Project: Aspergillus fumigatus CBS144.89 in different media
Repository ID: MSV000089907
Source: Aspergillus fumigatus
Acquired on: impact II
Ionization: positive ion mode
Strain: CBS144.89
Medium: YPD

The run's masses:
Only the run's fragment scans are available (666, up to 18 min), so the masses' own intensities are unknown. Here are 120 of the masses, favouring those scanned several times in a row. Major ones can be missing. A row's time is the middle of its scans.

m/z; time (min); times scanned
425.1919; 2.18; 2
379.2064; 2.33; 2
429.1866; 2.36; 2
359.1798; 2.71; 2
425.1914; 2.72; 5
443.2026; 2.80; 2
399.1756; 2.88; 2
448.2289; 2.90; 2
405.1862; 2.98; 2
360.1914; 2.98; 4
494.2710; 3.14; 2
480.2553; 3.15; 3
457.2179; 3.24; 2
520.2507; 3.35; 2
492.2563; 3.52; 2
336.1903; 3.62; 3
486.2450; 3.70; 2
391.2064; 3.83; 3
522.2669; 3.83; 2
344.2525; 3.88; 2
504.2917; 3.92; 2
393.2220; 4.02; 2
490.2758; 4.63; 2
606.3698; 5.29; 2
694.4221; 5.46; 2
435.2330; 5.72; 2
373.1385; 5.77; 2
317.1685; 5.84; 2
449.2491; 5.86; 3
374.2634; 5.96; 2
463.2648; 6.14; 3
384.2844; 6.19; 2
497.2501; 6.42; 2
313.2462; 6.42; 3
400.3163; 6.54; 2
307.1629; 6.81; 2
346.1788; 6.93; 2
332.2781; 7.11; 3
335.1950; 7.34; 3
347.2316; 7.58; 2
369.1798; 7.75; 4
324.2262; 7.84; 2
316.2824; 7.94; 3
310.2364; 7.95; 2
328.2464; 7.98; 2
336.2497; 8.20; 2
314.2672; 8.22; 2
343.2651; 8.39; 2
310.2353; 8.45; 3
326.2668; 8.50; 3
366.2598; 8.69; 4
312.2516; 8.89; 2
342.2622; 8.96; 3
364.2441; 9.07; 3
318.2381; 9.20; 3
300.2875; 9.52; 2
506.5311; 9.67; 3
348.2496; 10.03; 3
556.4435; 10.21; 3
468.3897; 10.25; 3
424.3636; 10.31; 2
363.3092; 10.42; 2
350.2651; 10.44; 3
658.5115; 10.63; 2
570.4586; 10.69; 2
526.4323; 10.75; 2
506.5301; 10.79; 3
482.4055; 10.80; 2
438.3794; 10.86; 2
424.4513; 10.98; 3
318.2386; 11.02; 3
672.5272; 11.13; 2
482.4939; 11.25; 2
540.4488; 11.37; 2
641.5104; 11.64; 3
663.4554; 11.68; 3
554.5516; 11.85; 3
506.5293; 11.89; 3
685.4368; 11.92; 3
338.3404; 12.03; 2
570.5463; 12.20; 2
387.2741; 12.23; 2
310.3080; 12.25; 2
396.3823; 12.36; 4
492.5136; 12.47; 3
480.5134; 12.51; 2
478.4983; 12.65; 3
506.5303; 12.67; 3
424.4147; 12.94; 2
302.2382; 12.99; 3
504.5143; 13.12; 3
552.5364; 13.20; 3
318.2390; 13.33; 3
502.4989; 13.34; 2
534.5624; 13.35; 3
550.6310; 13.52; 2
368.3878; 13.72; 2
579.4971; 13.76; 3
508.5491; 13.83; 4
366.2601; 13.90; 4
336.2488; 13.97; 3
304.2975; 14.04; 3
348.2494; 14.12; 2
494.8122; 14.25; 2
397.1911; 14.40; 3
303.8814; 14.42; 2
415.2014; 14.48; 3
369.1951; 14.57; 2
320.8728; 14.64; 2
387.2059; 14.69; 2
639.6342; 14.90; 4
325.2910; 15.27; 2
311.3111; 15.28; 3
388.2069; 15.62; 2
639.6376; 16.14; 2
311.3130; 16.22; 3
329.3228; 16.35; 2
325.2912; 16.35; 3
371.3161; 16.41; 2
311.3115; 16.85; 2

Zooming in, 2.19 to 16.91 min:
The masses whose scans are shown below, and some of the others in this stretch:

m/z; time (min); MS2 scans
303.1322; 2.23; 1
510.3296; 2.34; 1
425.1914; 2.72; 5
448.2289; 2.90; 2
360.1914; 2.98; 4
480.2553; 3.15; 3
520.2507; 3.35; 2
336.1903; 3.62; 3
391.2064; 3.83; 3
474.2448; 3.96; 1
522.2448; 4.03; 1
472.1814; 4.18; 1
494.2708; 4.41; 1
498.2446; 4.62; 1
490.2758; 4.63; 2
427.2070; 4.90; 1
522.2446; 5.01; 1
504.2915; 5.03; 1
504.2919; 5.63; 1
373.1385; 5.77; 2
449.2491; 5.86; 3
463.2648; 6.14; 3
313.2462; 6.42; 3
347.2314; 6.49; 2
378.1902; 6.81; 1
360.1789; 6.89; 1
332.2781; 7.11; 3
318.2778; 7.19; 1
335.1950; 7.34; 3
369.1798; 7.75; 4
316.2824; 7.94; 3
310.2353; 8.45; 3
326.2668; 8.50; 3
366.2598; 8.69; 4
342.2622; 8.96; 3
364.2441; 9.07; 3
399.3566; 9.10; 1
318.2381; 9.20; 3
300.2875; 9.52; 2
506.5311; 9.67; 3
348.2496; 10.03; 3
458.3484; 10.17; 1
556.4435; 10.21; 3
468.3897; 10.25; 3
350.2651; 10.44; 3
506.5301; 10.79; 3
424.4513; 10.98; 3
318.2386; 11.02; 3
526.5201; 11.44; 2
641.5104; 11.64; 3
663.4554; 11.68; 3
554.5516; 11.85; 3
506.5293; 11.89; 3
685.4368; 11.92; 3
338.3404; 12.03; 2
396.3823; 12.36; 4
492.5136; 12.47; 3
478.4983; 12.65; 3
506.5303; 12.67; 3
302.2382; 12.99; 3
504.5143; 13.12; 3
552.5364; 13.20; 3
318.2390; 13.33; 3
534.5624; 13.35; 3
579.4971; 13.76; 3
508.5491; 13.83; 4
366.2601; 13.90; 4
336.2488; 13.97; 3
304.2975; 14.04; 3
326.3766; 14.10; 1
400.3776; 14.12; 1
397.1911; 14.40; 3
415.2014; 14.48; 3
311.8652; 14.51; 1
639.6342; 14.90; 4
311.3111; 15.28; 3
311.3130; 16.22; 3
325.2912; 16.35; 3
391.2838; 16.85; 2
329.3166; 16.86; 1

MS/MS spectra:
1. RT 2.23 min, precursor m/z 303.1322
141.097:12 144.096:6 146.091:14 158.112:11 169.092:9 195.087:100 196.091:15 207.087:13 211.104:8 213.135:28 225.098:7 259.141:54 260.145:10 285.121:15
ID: Tentative composition C16H19N2O4+. This scan alone may not settle the call.

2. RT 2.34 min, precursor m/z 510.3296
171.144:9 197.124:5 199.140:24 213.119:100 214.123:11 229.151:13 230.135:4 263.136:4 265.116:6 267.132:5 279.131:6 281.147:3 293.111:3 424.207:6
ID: Likely CC(C)C(N)C(=O)NC(C(=O)NC(C(=O)N1CCCC1C(=O)N1CCCC1C(=O)O)C(C)C)C(C)C or a close isomer (C25H43N5O6, [M+H]+). Class: Polypeptides.
Peak formulas, by exact mass:
197.124: C5H17N4O4+
213.119: C5H17N4O5+

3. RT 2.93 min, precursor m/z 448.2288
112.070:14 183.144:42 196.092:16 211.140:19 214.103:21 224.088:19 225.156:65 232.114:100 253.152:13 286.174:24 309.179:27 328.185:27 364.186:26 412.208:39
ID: C19H34N3O9+; most likely C19H33N3O9 as [M+H]+. No structure assigned.

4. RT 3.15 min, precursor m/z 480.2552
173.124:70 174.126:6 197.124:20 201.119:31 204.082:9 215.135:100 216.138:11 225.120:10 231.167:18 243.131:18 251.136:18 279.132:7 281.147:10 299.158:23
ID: C20H38N3O10+; most likely C20H37N3O10 as [M+H]+. No structure assigned. Some main peaks are unassigned, so the spectrum may be mixed.

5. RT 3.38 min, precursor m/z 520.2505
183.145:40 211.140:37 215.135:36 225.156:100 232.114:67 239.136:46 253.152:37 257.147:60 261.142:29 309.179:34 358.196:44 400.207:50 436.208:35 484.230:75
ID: C22H38N3O11+; most likely C22H37N3O11 as [M+H]+. No structure assigned.

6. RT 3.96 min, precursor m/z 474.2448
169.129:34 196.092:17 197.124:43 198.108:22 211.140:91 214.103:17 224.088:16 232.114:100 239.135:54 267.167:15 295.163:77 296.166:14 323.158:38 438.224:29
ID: C21H36N3O9+; most likely C21H35N3O9 as [M+H]+. No structure assigned.

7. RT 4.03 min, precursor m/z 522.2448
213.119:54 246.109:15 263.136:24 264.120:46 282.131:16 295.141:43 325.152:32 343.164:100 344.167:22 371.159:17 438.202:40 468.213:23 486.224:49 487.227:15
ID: C25H36N3O9+; most likely C25H35N3O9 as [M+H]+. No structure assigned. Class: Carboxylic acids and derivatives.
Peak formulas, by exact mass:
246.109: C9H16N3O5+
295.141: C15H21NO5+•
325.152: C16H23NO6+•
343.164: C16H25NO7+•
438.202: C24H28N3O5+
468.213: C25H30N3O6+ loss of 3 H2O
486.224: C25H32N3O7+ loss of 2 H2O
Structure candidates for C25H35N3O9 [M+H]+, most likely first:
O=C(CNC(Cc1ccccc1)C(=O)N1CCCC1C(=O)N1CCCC1C(=O)O)C(O)C(O)C(O)CO (in silico), p=0.14
O=C(O)C1CCCN1C(=O)C1CCCN1C(=O)C(Cc1ccccc1)NCC1(O)OC(CO)C(O)C1O (in silico), p=0.04
something else, p=0.82

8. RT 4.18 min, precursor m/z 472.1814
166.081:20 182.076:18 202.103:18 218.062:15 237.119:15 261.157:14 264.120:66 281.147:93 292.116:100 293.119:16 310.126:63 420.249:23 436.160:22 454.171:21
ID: Tentative composition C21H30NO11+.
Peak formulas, by exact mass:
436.160: C21H26NO9+ loss of 2 H2O
454.171: C21H28NO10+ loss of H2O

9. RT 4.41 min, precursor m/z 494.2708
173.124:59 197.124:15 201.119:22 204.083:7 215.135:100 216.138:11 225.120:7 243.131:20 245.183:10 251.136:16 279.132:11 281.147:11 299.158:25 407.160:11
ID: C21H40N3O10+; most likely C21H39N3O10 as [M+H]+. No structure assigned. Some main peaks are unassigned, so the spectrum may be mixed.

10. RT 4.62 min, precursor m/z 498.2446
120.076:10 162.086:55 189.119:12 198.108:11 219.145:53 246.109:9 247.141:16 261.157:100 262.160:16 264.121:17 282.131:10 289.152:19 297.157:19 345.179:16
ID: C23H36N3O9+; most likely C23H35N3O9 as [M+H]+. No structure assigned.
Peak formulas, by exact mass:
198.108: C5H16N3O5+
246.109: C9H16N3O5+
297.157: C15H23NO5+•

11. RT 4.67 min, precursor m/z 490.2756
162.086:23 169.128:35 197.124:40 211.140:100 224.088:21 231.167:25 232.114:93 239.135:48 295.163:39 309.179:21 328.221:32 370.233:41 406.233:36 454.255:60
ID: Tentative composition C22H40N3O9+.

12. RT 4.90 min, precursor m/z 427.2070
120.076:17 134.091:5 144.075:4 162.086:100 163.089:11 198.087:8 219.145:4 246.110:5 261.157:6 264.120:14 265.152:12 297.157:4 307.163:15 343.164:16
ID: C20H31N2O8+; most likely C20H30N2O8 as [M+H]+. No structure assigned.

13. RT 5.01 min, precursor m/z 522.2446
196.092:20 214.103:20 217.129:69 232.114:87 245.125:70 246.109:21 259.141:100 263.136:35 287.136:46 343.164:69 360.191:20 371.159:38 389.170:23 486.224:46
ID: C25H36N3O9+; most likely C25H35N3O9 as [M+H]+. No structure assigned.
Peak formulas, by exact mass:
196.092: C5H14N3O5+
214.103: C5H16N3O6+
246.109: C9H16N3O5+
287.136: C13H21NO6+•
389.170: C20H25N2O6+ loss of C5H11NO3
486.224: C25H32N3O7+ loss of 2 H2O
Structure candidates for C25H35N3O9 [M+H]+, most likely first:
O=C(CN1CCCC1C(=O)NC(Cc1ccccc1)C(=O)N1CCCC1C(=O)O)C(O)C(O)C(O)CO (in silico), p=0.16
something else, p=0.84

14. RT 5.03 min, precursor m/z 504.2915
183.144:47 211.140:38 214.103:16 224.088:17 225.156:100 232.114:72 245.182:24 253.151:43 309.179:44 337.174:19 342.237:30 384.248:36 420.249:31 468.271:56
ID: C23H42N3O9+; most likely C23H41N3O9 as [M+H]+. No structure assigned.

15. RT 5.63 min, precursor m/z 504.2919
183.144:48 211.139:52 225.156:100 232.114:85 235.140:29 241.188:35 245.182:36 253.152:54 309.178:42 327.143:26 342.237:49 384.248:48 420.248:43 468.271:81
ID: C23H42N3O9+; most likely C23H41N3O9 as [M+H]+. No structure assigned.

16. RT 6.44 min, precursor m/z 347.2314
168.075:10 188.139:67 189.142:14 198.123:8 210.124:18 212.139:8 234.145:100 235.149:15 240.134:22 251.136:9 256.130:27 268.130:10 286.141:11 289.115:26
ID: Tentative composition C20H31N2O3+. This scan alone may not settle the call. Some main peaks are unassigned, so the spectrum may be mixed.

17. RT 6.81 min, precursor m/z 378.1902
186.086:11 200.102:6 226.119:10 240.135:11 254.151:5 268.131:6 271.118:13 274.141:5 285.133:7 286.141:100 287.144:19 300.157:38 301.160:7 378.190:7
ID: Tentative composition C20H28NO6+.
Peak formulas, by exact mass:
240.135: C13H20O4+•
271.118: C13H19O6+ loss of C7H9N
285.133: C14H21O6+ loss of C6H7N
286.141: C14H22O6+•
300.157: C15H24O6+•
378.190: C20H28NO6+ precursor

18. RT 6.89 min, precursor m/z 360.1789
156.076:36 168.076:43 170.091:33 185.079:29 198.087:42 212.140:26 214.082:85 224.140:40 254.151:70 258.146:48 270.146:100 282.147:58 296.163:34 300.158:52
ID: C20H26NO5+; most likely C20H25NO5 as [M+H]+. No structure assigned.

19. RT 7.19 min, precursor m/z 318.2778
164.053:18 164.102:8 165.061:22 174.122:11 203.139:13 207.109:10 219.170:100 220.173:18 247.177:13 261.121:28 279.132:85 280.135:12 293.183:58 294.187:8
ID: Tentative composition C21H36NO+. This scan alone may not settle the call. Some main peaks are unassigned, so the spectrum may be mixed.

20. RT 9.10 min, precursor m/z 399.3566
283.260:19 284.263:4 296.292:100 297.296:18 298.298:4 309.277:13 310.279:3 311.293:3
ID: Ion formula C23H47N2O3+; adduct and structure open.

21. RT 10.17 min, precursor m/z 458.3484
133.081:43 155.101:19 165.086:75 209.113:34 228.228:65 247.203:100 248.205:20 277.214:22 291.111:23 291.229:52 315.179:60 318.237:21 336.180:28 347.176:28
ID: Tentative composition C25H48NO6+. Some main peaks are unassigned, so the spectrum may be mixed.

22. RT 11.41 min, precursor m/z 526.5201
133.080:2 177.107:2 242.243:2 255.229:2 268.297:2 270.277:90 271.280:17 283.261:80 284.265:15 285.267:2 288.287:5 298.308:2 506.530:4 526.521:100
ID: Tentative composition C33H68NO3+. The call may need more than this one scan.

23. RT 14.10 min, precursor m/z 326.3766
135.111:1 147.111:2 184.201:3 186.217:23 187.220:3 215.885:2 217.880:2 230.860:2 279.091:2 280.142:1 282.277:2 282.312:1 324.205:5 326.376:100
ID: Tentative composition C22H48N+.

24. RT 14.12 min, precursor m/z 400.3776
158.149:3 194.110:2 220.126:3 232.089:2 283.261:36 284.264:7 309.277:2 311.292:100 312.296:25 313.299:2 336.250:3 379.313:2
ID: Tentative composition C24H50NO3+.

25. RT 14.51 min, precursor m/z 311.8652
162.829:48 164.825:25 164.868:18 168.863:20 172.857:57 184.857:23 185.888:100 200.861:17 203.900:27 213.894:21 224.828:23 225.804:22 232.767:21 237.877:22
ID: Reads as inorganic or metal-containing ion.

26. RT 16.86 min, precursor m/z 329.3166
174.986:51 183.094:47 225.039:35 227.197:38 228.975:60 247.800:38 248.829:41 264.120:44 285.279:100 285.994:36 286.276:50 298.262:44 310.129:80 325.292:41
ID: Tentative composition C19H41N2O2+. The call may need more than this one scan. Some main peaks are unassigned, so the spectrum may be mixed.

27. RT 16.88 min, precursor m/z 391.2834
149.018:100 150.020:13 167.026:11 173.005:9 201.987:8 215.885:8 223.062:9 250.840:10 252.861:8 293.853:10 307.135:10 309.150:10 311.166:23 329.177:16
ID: Tentative composition C24H39O4+. Some main peaks are unassigned, so the spectrum may be mixed.

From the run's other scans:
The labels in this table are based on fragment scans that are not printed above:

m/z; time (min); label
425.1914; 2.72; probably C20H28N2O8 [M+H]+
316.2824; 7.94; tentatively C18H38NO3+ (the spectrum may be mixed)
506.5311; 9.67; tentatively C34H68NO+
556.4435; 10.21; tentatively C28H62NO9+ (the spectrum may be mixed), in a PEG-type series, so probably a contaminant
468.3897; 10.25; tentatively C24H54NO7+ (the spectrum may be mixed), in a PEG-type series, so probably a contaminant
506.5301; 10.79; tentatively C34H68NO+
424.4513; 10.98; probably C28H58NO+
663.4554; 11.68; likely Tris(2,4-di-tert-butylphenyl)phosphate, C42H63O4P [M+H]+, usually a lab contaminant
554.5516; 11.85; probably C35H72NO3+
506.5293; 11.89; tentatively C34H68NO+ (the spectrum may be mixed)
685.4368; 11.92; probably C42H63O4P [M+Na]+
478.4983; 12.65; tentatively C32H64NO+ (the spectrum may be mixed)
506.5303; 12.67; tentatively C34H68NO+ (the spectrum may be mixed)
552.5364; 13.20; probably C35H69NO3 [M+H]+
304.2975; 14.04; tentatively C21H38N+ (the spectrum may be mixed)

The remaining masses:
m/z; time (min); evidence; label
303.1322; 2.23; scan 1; tentatively C16H19N2O4+
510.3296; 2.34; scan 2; likely CC(C)C(N)C(=O)NC(C(=O)NC(C(=O)N1CCCC1C(=O)N1CCCC1C(=O)O)C(C)C)C(C)C or an isomer, C25H43N5O6 [M+H]+
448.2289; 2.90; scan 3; probably C19H33N3O9 [M+H]+
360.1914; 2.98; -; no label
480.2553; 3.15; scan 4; probably C20H37N3O10 [M+H]+ (the spectrum may be mixed)
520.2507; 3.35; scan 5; probably C22H37N3O11 [M+H]+
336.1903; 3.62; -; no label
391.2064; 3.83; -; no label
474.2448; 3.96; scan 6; probably C21H35N3O9 [M+H]+
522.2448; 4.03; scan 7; probably C25H35N3O9 [M+H]+
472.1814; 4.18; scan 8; tentatively C21H30NO11+
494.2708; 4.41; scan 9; probably C21H39N3O10 [M+H]+ (the spectrum may be mixed)
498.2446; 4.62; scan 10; probably C23H35N3O9 [M+H]+
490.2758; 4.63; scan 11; tentatively C22H40N3O9+
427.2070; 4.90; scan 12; probably C20H30N2O8 [M+H]+
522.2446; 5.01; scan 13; probably C25H35N3O9 [M+H]+
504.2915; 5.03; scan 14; probably C23H41N3O9 [M+H]+
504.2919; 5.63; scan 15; probably C23H41N3O9 [M+H]+
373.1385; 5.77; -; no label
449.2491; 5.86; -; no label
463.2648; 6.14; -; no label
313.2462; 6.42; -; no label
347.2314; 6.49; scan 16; tentatively C20H31N2O3+ (the spectrum may be mixed)
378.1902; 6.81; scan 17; tentatively C20H28NO6+
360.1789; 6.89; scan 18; probably C20H25NO5 [M+H]+
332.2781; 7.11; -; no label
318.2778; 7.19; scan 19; tentatively C21H36NO+ (the spectrum may be mixed)
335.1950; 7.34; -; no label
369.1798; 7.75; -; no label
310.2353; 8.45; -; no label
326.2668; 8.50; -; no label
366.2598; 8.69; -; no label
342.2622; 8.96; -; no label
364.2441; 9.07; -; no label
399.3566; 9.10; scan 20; probably C23H47N2O3+
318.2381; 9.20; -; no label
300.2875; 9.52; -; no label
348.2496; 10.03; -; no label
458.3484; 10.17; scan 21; tentatively C25H48NO6+ (the spectrum may be mixed), in a PEG-type series, so probably a contaminant
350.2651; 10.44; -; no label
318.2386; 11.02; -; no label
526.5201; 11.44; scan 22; tentatively C33H68NO3+
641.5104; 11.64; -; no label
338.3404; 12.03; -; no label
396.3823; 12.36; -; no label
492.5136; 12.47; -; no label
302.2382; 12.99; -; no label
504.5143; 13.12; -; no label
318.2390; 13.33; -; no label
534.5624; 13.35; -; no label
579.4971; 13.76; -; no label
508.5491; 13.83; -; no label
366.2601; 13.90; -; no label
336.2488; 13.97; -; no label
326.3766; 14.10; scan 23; tentatively C22H48N+
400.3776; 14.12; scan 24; tentatively C24H50NO3+
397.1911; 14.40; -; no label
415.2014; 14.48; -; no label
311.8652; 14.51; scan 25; probably an inorganic or metal-containing ion
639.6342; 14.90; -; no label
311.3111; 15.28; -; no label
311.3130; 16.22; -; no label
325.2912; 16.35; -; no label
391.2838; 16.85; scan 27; tentatively C24H39O4+ (the spectrum may be mixed)
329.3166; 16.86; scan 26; tentatively C19H41N2O2+ (the spectrum may be mixed)